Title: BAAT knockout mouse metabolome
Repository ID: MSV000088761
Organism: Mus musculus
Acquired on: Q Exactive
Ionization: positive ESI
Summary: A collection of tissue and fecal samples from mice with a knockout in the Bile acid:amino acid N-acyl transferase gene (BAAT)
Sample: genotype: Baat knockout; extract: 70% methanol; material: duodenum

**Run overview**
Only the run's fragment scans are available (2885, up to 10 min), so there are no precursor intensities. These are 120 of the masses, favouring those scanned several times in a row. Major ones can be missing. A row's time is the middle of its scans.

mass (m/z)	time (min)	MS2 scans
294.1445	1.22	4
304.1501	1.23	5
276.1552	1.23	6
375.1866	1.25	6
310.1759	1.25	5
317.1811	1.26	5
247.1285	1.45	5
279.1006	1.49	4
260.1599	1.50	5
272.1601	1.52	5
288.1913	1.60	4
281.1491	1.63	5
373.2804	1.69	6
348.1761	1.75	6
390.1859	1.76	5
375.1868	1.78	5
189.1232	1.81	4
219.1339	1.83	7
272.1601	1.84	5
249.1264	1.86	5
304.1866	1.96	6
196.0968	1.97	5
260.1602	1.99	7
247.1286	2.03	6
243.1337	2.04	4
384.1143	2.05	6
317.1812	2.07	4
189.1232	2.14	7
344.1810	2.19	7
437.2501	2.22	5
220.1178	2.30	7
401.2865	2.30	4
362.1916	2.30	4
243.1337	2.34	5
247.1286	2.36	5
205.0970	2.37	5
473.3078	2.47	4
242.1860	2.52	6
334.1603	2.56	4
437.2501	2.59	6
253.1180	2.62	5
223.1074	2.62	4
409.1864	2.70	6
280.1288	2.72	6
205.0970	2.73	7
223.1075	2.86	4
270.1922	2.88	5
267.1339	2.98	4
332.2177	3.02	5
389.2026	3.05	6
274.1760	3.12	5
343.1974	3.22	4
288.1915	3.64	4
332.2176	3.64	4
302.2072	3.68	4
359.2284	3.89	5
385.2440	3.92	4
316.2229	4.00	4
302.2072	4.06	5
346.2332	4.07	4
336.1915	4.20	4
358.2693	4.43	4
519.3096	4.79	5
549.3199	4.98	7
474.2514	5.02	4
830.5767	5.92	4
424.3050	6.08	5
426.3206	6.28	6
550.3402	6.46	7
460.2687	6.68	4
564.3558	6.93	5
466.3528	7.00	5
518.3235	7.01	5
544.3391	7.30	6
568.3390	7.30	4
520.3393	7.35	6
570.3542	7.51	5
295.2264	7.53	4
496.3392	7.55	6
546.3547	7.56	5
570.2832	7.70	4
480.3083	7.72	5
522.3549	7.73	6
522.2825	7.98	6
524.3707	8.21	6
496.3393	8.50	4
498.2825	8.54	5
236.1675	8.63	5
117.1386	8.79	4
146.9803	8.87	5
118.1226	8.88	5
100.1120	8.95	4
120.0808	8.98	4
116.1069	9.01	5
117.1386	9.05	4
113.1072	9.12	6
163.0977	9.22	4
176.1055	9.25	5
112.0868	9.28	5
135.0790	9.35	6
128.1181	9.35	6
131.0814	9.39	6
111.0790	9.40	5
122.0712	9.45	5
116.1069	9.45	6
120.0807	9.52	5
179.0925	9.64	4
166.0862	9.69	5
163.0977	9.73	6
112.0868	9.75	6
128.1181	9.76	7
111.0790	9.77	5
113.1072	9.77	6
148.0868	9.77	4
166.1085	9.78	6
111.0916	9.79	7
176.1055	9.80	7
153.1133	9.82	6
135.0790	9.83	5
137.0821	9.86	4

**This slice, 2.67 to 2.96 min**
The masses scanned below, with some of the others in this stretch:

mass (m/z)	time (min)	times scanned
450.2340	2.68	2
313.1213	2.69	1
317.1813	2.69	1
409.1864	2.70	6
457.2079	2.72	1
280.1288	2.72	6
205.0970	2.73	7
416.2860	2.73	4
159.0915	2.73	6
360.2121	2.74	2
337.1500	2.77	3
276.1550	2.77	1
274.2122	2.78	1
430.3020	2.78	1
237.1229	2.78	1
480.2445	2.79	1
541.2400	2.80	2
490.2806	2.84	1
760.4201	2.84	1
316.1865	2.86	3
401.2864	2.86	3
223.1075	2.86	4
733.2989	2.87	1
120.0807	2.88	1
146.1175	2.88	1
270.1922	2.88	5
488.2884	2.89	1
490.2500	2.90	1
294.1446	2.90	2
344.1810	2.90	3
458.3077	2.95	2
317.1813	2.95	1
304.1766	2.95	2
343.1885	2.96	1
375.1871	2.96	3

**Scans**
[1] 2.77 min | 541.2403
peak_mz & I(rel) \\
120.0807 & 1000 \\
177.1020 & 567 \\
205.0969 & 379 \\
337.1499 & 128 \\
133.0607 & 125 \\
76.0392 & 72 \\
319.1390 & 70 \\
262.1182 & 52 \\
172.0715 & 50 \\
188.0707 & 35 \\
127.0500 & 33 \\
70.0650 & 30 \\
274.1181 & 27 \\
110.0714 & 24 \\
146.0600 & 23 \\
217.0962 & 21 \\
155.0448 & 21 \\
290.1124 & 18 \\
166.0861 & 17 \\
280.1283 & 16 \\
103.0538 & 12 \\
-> Ion C26H33N6O7+, likely [M+H]+ of C26H32N6O7; structure open.
Ranked candidates for C26H32N6O7 [M+H]+:
- NCC(=O)NC(Cc1ccccc1)C(=O)NCC(=O)NC(Cc1ccccc1)C(=O)NCC(=O)NCC(=O)O (in silico) (0.16)
- NC(Cc1ccccc1)C(=O)NCC(=O)NCC(=O)NC(Cc1ccccc1)C(=O)NCC(=O)NCC(=O)O (in silico) (0.03)
- NCC(=O)NC(Cc1ccccc1)C(=O)NCC(=O)NCC(=O)NC(Cc1ccccc1)C(=O)NCC(=O)O (in silico) (0.03)
- something else (0.78)
Annotated peaks:
- 76.0392 = C2H6NO2+
- 120.0807 = C8H10N+
- 133.0607 = C4H9N2O3+
- 172.0715 = C6H10N3O3+
- 177.1020 = C10H13N2O+
- 205.0969 = C11H13N2O2+
- 262.1182 = C13H16N3O3+
- 319.1390 = C15H19N4O4+
- 337.1499 = C15H21N4O5+

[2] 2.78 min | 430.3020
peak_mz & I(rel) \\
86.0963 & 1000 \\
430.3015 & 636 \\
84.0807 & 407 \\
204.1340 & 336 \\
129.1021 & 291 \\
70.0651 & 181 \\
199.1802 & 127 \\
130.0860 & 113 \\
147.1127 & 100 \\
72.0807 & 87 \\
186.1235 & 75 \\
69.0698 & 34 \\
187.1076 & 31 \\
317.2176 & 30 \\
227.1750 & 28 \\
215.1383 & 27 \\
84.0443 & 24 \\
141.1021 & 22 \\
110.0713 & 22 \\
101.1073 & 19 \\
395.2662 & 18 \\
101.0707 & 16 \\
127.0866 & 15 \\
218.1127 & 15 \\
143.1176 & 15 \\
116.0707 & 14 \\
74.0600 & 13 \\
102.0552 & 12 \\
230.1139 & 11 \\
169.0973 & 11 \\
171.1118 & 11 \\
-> Level 3: related to the [M+H]+ ion of isoleucylisoleucyllysine, CCC(C)C(N)C(=O)NC(C(=O)NC(CCCCN)C(=O)O)C(C)CC, with +C2H3NO (+57.0215 Da). Ion C20H40N5O5+, neutral C20H39N5O5. The link is tentative.
Annotated peaks:
- 70.0651 = C4H8N+
- 72.0807 = C4H10N+
- 74.0600 = C3H8NO+
- 84.0443 = C4H6NO+
- 84.0807 = C5H10N+
- 86.0963 = C5H12N+
- 101.1073 = C5H13N2+
- 102.0552 = C4H8NO2+
- 110.0713 = C5H8N3+
- 116.0707 = C5H10NO2+
- 127.0866 = C6H11N2O+
- 129.1021 = C6H13N2O+
- 130.0860 = C6H12NO2+
- 141.1021 = C7H13N2O+
- 143.1176 = C7H15N2O+
- 147.1127 = C6H15N2O2+
- 186.1235 = C8H16N3O2+
- 187.1076 = C8H15N2O3+
- 199.1802 = C11H23N2O+
- 204.1340 = C8H18N3O3+
- 227.1750 = C12H23N2O2+
- 317.2176 = C14H29N4O4+ (loss of C6H11NO)
- 430.3015 = C20H40N5O5+ precursor

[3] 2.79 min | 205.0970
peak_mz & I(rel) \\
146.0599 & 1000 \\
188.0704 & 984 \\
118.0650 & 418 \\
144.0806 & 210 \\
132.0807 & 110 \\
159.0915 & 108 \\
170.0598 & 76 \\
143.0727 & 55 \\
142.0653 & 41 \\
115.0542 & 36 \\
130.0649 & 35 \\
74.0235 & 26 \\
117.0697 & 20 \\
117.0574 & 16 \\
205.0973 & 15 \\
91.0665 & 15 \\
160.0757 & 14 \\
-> Tryptophan, C11H12N2O2, [M+H]+, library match (level 2). SMILES NC(Cc1c[nH]c2ccccc12)C(=O)O Regioisomers cannot be ruled out by MS2.
Annotated peaks:
- 74.0235 = C2H4NO2+ (loss of C9H9N)
- 115.0542 = C9H7+ (loss of C2H6N2O2)
- 117.0697 = C9H9+ (loss of C2H4N2O2)
- 118.0650 = C8H8N+ (piece *c1c[nH]c2ccccc12)
- 130.0649 = C9H8N+ indolylmethyl (quinolinium)
- 132.0807 = C9H10N+ (piece *Cc1c[nH]c2ccccc12)
- 142.0653 = C10H8N+ (loss of CH5NO2)
- 144.0806 = C10H10N+ (loss of CH3NO2)
- 146.0599 = C9H8NO+ (loss of C2H5NO)
- 159.0915 = C10H11N2+ tryptophan immonium
- 160.0757 = C10H10NO+ (loss of CH3NO)
- 170.0598 = C11H8NO+ (loss of H2O + NH3)
- 188.0704 = C11H10NO2+ (loss of NH3)
- 205.0973 = C11H13N2O2+ precursor

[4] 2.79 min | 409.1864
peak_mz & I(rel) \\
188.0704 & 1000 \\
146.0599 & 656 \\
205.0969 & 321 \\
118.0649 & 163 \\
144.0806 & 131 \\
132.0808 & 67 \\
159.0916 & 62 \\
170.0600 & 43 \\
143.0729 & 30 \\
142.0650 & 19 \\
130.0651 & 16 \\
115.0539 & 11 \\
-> Appears at about the same time as scan 3, and the two masses fit one molecule, C11H12N2O2, as [M+H]+ there and [2M+H]+ here. That would make the ion C22H25N4O4+.
Annotated peaks:
- 118.0649 = C8H8N+
- 132.0808 = C9H10N+
- 144.0806 = C10H10N+
- 146.0599 = C9H8NO+
- 159.0916 = C10H11N2+
- 170.0600 = C11H8NO+
- 188.0704 = C11H10NO2+
- 205.0969 = C11H13N2O2+

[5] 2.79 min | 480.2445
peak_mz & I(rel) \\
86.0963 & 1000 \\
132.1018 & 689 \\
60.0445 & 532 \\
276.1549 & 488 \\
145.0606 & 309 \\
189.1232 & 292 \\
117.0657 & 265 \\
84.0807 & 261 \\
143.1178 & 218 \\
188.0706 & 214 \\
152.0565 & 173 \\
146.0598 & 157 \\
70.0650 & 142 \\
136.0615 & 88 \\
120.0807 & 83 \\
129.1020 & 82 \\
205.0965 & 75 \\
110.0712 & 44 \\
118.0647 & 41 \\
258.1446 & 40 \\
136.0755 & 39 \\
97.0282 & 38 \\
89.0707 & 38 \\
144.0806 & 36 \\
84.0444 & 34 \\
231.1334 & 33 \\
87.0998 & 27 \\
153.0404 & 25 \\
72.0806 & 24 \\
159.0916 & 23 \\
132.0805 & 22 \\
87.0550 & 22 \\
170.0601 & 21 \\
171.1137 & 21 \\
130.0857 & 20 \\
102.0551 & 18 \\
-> Ion formula probably C22H34N5O7+.
Ranked candidates for C22H33N5O7 [M+H]+:
- CC(C)CC(NC(=O)C(Cc1ccccc1)NC(=O)CNC(=O)CNC(=O)C(N)CO)C(=O)O (0.06)
- CC(=O)NCC(=O)NC(CO)C(=O)NC(Cc1ccc(O)cc1)C(=O)N(C)C(C(N)=O)C(C)C (0.05)
- CCC(C)C(NC(=O)C(Cc1ccccc1)NC(=O)CNC(=O)CNC(=O)C(N)CO)C(=O)O (in silico) (0.04)
- CCC(C)C(NC(=O)CNC(=O)C(CO)NC(=O)CNC(=O)C(N)Cc1ccccc1)C(=O)O (in silico) (0.03)
- something else (0.82)
Annotated peaks:
- 60.0445 = C2H6NO+
- 70.0650 = C4H8N+
- 84.0807 = C5H10N+
- 86.0963 = C5H12N+
- 110.0712 = C5H8N3+
- 117.0657 = C4H9N2O2+
- 118.0647 = C8H8N+
- 120.0807 = C8H10N+
- 129.1020 = C6H13N2O+
- 132.1018 = C6H14NO2+
- 136.0615 = C5H6N5+
- 143.1178 = C7H15N2O+
- 145.0606 = C5H9N2O3+
- 146.0598 = C9H8NO+
- 152.0565 = C5H6N5O+
- 188.0706 = C11H10NO2+
- 189.1232 = C8H17N2O3+
- 205.0965 = C11H13N2O2+
- 258.1446 = C11H20N3O4+
- 276.1549 = C11H22N3O5+

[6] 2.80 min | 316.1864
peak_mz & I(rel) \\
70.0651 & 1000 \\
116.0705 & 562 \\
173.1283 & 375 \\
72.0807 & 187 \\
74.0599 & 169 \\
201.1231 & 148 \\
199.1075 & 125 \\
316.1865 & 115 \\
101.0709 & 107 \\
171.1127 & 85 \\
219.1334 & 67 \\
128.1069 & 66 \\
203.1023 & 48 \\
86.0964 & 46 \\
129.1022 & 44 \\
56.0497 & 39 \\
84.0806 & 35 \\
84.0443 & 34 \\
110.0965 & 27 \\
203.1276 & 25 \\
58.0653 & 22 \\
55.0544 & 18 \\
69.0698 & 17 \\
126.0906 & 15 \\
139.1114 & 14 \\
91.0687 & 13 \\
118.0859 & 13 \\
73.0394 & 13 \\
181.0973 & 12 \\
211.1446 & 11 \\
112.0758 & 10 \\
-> Ion C14H26N3O5+, likely [M+H]+ of C14H25N3O5; structure open.
Ranked candidates for C14H25N3O5 [M+H]+:
- Thr-Val-Pro, CC(C)C(NC(=O)C(N)C(C)O)C(=O)N1CCCC1C(=O)O (0.20)
- something else (0.80)
Annotated peaks:
- 70.0651 = C4H8N+
- 72.0807 = C4H10N+
- 74.0599 = C3H8NO+
- 86.0964 = C5H12N+
- 101.0709 = C4H9N2O+
- 116.0705 = C5H10NO2+
- 128.1069 = C7H14NO+ (loss of C7H12N2O4)
- 129.1022 = C6H13N2O+ (loss of C8H13NO4)
- 171.1127 = C8H15N2O2+ (loss of C6H11NO3)
- 173.1283 = C8H17N2O2+ (loss of C6H9NO3)
- 199.1075 = C9H15N2O3+ (loss of C5H11NO2)
- 201.1231 = C9H17N2O3+ (loss of C5H9NO2)
- 203.1023 = C8H15N2O4+ (loss of C6H11NO)
- 219.1334 = C9H19N2O4+ (loss of C5H7NO)
- 316.1865 = C14H26N3O5+ precursor

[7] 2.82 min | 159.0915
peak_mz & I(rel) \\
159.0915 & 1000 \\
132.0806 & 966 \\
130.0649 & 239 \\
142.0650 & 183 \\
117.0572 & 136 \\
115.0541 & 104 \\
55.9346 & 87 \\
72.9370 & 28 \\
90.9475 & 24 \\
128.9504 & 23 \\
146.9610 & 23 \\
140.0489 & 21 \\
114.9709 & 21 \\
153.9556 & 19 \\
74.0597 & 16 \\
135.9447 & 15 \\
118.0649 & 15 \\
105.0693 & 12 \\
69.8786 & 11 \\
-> Composition C10H11N2+; not identified further. May be an in-source fragment.
Annotated peaks:
- 115.0541 = C9H7+ (loss of CH4N2)
- 117.0572 = C8H7N+•
- 130.0649 = C9H8N+ (loss of CH3N)
- 132.0806 = C9H10N+ (loss of HCN)
- 142.0650 = C10H8N+ (loss of NH3)
- 159.0915 = C10H11N2+ precursor

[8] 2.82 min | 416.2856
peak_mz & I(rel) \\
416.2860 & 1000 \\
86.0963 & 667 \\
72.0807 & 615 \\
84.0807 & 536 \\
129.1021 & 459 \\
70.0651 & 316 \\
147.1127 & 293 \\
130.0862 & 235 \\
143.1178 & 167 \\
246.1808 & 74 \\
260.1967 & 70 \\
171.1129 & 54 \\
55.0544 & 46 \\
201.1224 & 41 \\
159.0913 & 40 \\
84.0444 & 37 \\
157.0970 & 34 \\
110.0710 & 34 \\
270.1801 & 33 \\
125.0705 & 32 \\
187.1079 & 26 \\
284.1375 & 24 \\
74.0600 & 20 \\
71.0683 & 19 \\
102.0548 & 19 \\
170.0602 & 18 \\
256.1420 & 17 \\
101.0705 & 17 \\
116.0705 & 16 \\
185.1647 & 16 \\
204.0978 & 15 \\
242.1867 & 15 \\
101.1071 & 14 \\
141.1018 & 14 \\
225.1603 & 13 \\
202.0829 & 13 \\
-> Level 3: related to the [M+H]+ ion of leucylvalyllysine, CC(C)CC(N)C(=O)NC(C(=O)NC(CCCCN)C(=O)O)C(C)C, with +C2H3NO (+57.0215 Da). Formula C19H37N5O5, [M+H]+. The formula is firmer than the structure.
Annotated peaks:
- 70.0651 = C4H8N+
- 72.0807 = C4H10N+
- 84.0444 = C4H6NO+
- 84.0807 = C5H10N+
- 86.0963 = C5H12N+
- 101.0705 = C4H9N2O+
- 102.0548 = C4H8NO2+
- 110.0710 = C5H8N3+
- 116.0705 = C5H10NO2+
- 129.1021 = C6H13N2O+
- 130.0862 = C6H12NO2+
- 141.1018 = C7H13N2O+
- 143.1178 = C7H15N2O+
- 147.1127 = C6H15N2O2+
- 185.1647 = C10H21N2O+
- 187.1079 = C8H15N2O3+
- 204.0978 = C7H14N3O4+
- 242.1867 = C12H24N3O2+ (loss of C7H14N2O3)
- 246.1808 = C11H24N3O3+ (loss of C8H14N2O2)
- 260.1967 = C12H26N3O3+ (loss of C7H12N2O2)
- 270.1801 = C13H24N3O3+ (loss of C6H14N2O2)
- 416.2860 = C19H38N5O5+ precursor

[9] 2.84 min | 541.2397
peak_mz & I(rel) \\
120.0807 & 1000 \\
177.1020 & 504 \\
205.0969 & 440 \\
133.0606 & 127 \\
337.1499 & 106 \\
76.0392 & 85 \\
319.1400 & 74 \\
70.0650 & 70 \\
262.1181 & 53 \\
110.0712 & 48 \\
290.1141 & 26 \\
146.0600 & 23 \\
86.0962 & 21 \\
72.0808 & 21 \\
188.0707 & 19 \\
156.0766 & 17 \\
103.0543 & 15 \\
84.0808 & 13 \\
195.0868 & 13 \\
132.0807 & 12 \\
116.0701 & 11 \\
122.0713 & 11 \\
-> Ion C26H33N6O7+, likely [M+H]+ of C26H32N6O7; structure open.
Ranked candidates for C26H32N6O7 [M+H]+:
- NCC(=O)NC(Cc1ccccc1)C(=O)NCC(=O)NC(Cc1ccccc1)C(=O)NCC(=O)NCC(=O)O (in silico) (0.16)
- NC(Cc1ccccc1)C(=O)NCC(=O)NCC(=O)NC(Cc1ccccc1)C(=O)NCC(=O)NCC(=O)O (in silico) (0.03)
- NCC(=O)NC(Cc1ccccc1)C(=O)NCC(=O)NCC(=O)NC(Cc1ccccc1)C(=O)NCC(=O)O (in silico) (0.03)
- something else (0.78)
Annotated peaks:
- 70.0650 = C4H8N+
- 76.0392 = C2H6NO2+
- 110.0712 = C5H8N3+
- 120.0807 = C8H10N+
- 133.0606 = C4H9N2O3+
- 177.1020 = C10H13N2O+
- 205.0969 = C11H13N2O2+
- 262.1181 = C13H16N3O3+
- 319.1400 = C15H19N4O4+
- 337.1499 = C15H21N4O5+

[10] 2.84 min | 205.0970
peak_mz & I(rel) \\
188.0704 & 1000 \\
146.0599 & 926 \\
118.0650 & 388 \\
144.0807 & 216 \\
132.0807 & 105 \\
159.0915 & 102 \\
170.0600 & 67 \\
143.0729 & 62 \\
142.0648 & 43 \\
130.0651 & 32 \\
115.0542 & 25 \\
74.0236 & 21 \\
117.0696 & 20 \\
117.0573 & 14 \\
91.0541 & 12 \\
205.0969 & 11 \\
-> Putatively Tryptophan (C11H12N2O2, [M+H]+): NC(Cc1c[nH]c2ccccc12)C(=O)O.
Annotated peaks:
- 74.0236 = C2H4NO2+ (loss of C9H9N)
- 91.0541 = C7H7+ (loss of C4H6N2O2)
- 115.0542 = C9H7+ (loss of C2H6N2O2)
- 117.0696 = C9H9+ (loss of C2H4N2O2)
- 118.0650 = C8H8N+ (piece *c1c[nH]c2ccccc12)
- 130.0651 = C9H8N+ indolylmethyl (quinolinium)
- 132.0807 = C9H10N+ (piece *Cc1c[nH]c2ccccc12)
- 142.0648 = C10H8N+ (loss of CH5NO2)
- 144.0807 = C10H10N+ (loss of CH3NO2)
- 146.0599 = C9H8NO+ (loss of C2H5NO)
- 159.0915 = C10H11N2+ tryptophan immonium
- 170.0600 = C11H8NO+ (loss of H2O + NH3)
- 188.0704 = C11H10NO2+ (loss of NH3)
- 205.0969 = C11H13N2O2+ precursor

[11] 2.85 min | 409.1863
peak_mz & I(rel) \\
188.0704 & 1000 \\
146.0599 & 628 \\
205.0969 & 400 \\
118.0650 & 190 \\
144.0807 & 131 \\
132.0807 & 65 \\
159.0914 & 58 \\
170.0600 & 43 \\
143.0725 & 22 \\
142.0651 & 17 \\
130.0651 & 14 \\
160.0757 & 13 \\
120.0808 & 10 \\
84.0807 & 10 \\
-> Comes out with scan 3, and the two masses fit one molecule, C11H12N2O2, as [M+H]+ there and [2M+H]+ here. The ion is then C22H25N4O4+.
Annotated peaks:
- 118.0650 = C8H8N+
- 132.0807 = C9H10N+
- 144.0807 = C10H10N+
- 146.0599 = C9H8NO+
- 159.0914 = C10H11N2+
- 170.0600 = C11H8NO+
- 188.0704 = C11H10NO2+
- 205.0969 = C11H13N2O2+

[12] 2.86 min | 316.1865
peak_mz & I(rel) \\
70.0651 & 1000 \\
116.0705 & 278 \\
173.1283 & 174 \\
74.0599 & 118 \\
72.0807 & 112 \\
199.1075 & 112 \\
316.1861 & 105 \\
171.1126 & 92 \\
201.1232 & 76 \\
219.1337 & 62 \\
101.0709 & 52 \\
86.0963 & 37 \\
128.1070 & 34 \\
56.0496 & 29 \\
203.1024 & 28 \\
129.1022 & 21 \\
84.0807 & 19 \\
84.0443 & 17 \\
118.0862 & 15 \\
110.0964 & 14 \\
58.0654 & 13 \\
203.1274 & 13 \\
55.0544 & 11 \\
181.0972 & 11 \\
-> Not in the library, but it fragments like Pro-ile (CCC(C)C(NC(=O)C1CCCN1)C(=O)O) offset by +87.0320 = +C3H5NO2. Formula C14H25N3O5, [M+H]+. The formula is firmer than the structure.
Annotated peaks:
- 55.0544 = C4H7+
- 70.0651 = C4H8N+
- 72.0807 = C4H10N+
- 84.0443 = C4H6NO+
- 84.0807 = C5H10N+
- 86.0963 = C5H12N+
- 116.0705 = C5H10NO2+
- 129.1022 = C6H13N2O+ (loss of C8H13NO4)
- 171.1126 = C8H15N2O2+ (loss of C6H11NO3)
- 173.1283 = C8H17N2O2+ (loss of C6H9NO3)
- 203.1024 = C8H15N2O4+ (loss of C6H11NO)
- 219.1337 = C9H19N2O4+ (loss of C5H7NO)
- 316.1861 = C14H26N3O5+ precursor

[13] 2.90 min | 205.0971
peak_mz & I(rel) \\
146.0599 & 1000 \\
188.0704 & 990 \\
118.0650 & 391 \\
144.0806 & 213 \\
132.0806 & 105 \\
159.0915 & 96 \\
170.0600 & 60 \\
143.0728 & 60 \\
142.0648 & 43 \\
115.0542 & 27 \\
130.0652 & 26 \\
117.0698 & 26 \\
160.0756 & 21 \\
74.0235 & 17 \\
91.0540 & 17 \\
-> Level 2: Tryptophan | C11H12N2O2 | [M+H]+ | NC(Cc1c[nH]c2ccccc12)C(=O)O.
Annotated peaks:
- 74.0235 = C2H4NO2+ (loss of C9H9N)
- 91.0540 = C7H7+ (loss of C4H6N2O2)
- 115.0542 = C9H7+ (loss of C2H6N2O2)
- 117.0698 = C9H9+ (loss of C2H4N2O2)
- 118.0650 = C8H8N+ (piece *c1c[nH]c2ccccc12)
- 130.0652 = C9H8N+ indolylmethyl (quinolinium)
- 132.0806 = C9H10N+ (piece *Cc1c[nH]c2ccccc12)
- 142.0648 = C10H8N+ (loss of CH5NO2)
- 144.0806 = C10H10N+ (loss of CH3NO2)
- 146.0599 = C9H8NO+ (loss of C2H5NO)
- 159.0915 = C10H11N2+ tryptophan immonium
- 160.0756 = C10H10NO+ (loss of CH3NO)
- 170.0600 = C11H8NO+ (loss of H2O + NH3)
- 188.0704 = C11H10NO2+ (loss of NH3)

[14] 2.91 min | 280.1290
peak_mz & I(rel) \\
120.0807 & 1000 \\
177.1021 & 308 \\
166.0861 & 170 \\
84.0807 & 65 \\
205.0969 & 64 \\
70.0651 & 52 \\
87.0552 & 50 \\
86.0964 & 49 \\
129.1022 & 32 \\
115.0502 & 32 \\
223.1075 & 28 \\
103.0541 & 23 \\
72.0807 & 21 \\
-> Ion C13H18N3O4+, likely [M+H]+ of C13H17N3O4; structure open. Class: Carboxylic acids and derivatives.
Ranked candidates for C13H17N3O4 [M+H]+:
- Gly-Phe-Gly, NCC(=O)NC(Cc1ccccc1)C(=O)NCC(=O)O (0.16)
- Gly-Gly-Phe, NCC(=O)NCC(=O)NC(Cc1ccccc1)C(=O)O (0.07)
- Phe-Gly-Gly, NC(Cc1ccccc1)C(=O)NCC(=O)NCC(=O)O (0.06)
- something else (0.71)
Annotated peaks:
- 70.0651 = C4H8N+
- 84.0807 = C5H10N+ (loss of C8H8N2O4)
- 86.0964 = C5H12N+ (loss of C8H6N2O4)
- 87.0552 = C3H7N2O+ (loss of C10H11NO3)
- 120.0807 = C8H10N+ (loss of C5H8N2O4)
- 166.0861 = C9H12NO2+ (loss of C4H6N2O2)
- 177.1021 = C10H13N2O+ (loss of C3H5NO3)
- 205.0969 = C11H13N2O2+ (loss of C2H5NO2)

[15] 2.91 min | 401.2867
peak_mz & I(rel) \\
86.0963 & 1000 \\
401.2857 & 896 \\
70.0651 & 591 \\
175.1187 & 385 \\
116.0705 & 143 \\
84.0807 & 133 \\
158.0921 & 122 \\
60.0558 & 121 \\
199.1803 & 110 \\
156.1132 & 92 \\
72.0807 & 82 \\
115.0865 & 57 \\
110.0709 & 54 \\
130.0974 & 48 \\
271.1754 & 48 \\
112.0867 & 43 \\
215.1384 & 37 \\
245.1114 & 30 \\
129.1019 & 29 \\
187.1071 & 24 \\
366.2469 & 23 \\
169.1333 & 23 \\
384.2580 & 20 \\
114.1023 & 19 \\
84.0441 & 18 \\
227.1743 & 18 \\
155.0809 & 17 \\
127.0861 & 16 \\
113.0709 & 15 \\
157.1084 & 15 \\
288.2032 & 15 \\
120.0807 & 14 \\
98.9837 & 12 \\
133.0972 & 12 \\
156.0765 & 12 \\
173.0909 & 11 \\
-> Ion C18H37N6O4+, likely [M+H]+ of C18H36N6O4; structure open.
Ranked candidates for C18H36N6O4 [M+H]+:
- leucylleucylarginine, CC(C)CC(N)C(=O)NC(CC(C)C)C(=O)NC(CCCN=C(N)N)C(=O)O (0.13)
- leucylisoleucylarginine, CCC(C)C(NC(=O)C(N)CC(C)C)C(=O)NC(CCCN=C(N)N)C(=O)O (0.05)
- something else (0.82)
Annotated peaks:
- 70.0651 = C4H8N+
- 72.0807 = C4H10N+
- 84.0807 = C5H10N+
- 86.0963 = C5H12N+
- 110.0709 = C5H8N3+
- 112.0867 = C5H10N3+
- 115.0865 = C5H11N2O+
- 116.0705 = C5H10NO2+
- 130.0974 = C5H12N3O+
- 156.1132 = C7H14N3O+
- 158.0921 = C6H12N3O2+
- 175.1187 = C6H15N4O2+
- 199.1803 = C11H23N2O+
- 271.1754 = C12H23N4O3+ (loss of C6H14N2O)
- 401.2857 = C18H37N6O4+ precursor

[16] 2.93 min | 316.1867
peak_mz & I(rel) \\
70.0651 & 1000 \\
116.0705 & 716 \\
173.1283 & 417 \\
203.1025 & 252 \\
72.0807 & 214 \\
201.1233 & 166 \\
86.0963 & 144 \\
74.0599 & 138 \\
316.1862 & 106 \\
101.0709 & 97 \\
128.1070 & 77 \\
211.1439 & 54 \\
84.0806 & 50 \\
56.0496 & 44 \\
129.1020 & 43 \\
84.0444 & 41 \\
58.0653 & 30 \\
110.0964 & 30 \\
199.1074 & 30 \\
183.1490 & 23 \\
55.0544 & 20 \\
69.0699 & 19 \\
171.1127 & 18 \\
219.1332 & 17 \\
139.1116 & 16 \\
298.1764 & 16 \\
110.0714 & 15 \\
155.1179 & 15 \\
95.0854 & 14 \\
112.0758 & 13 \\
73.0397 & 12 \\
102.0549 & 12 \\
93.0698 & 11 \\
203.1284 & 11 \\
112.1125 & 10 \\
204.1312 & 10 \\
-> Ion C14H26N3O5+, likely [M+H]+ of C14H25N3O5; structure open. Class: Carboxylic acids and derivatives.
Ranked candidates for C14H25N3O5 [M+H]+:
- Thr-Val-Pro, CC(C)C(NC(=O)C(N)C(C)O)C(=O)N1CCCC1C(=O)O (0.20)
- something else (0.80)
Annotated peaks:
- 56.0496 = C3H6N+
- 70.0651 = C4H8N+
- 72.0807 = C4H10N+
- 74.0599 = C3H8NO+
- 84.0444 = C4H6NO+
- 84.0806 = C5H10N+
- 86.0963 = C5H12N+
- 101.0709 = C4H9N2O+
- 116.0705 = C5H10NO2+
- 128.1070 = C7H14NO+ (loss of C7H12N2O4)
- 129.1020 = C6H13N2O+ (loss of C8H13NO4)
- 173.1283 = C8H17N2O2+ (loss of C6H9NO3)
- 201.1233 = C9H17N2O3+ (loss of C5H9NO2)
- 203.1025 = C8H15N2O4+ (loss of C6H11NO)
- 211.1439 = C11H19N2O2+ (loss of C3H7NO3)
- 316.1862 = C14H26N3O5+ precursor

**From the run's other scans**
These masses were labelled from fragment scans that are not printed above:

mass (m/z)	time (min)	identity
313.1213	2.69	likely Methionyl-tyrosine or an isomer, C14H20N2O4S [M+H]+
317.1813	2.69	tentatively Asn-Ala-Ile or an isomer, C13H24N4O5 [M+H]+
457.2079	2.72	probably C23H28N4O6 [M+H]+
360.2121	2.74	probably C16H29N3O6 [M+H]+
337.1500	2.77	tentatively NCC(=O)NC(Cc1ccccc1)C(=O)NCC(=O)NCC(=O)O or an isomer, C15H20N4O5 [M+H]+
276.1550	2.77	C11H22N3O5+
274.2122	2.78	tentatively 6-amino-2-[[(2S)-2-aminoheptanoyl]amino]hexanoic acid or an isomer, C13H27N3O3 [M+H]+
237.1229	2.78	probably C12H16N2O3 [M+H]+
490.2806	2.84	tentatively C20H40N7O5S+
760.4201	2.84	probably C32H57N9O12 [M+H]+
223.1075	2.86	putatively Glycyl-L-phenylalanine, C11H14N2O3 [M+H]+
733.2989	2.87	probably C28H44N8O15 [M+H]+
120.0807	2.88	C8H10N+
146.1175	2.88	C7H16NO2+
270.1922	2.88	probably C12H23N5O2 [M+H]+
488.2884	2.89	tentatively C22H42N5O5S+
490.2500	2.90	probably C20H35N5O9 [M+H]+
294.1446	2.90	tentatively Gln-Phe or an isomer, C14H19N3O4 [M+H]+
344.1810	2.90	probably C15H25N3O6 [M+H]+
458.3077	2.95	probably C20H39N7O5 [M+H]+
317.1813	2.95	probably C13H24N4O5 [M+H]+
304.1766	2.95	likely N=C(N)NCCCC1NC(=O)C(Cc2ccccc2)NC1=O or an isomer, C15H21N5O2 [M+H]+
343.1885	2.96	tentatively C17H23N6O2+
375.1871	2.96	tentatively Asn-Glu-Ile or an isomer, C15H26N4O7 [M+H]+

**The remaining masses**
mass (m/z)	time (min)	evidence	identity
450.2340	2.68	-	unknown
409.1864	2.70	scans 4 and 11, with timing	probably [2M+H]+ of the molecule that gives 205.0970 (putatively Tryptophan)
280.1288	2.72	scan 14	probably C13H17N3O4 [M+H]+
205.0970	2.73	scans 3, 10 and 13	putatively Tryptophan, C11H12N2O2 [M+H]+
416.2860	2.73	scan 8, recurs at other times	probably C19H37N5O5 [M+H]+ (perhaps background, or a peak's tail)
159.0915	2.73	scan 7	C10H11N2+
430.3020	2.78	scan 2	probably C20H39N5O5 [M+H]+
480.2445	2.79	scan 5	tentatively C22H34N5O7+
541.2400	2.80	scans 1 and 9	probably C26H32N6O7 [M+H]+
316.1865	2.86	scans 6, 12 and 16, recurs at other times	probably C14H25N3O5 [M+H]+ (perhaps background, or a peak's tail)
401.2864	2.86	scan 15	probably C18H36N6O4 [M+H]+

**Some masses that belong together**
- At 2.73 min, 2 masses probably come from one molecule, putatively Tryptophan (C11H12N2O2): 205.0970 [M+H]+ and 409.1864 [2M+H]+.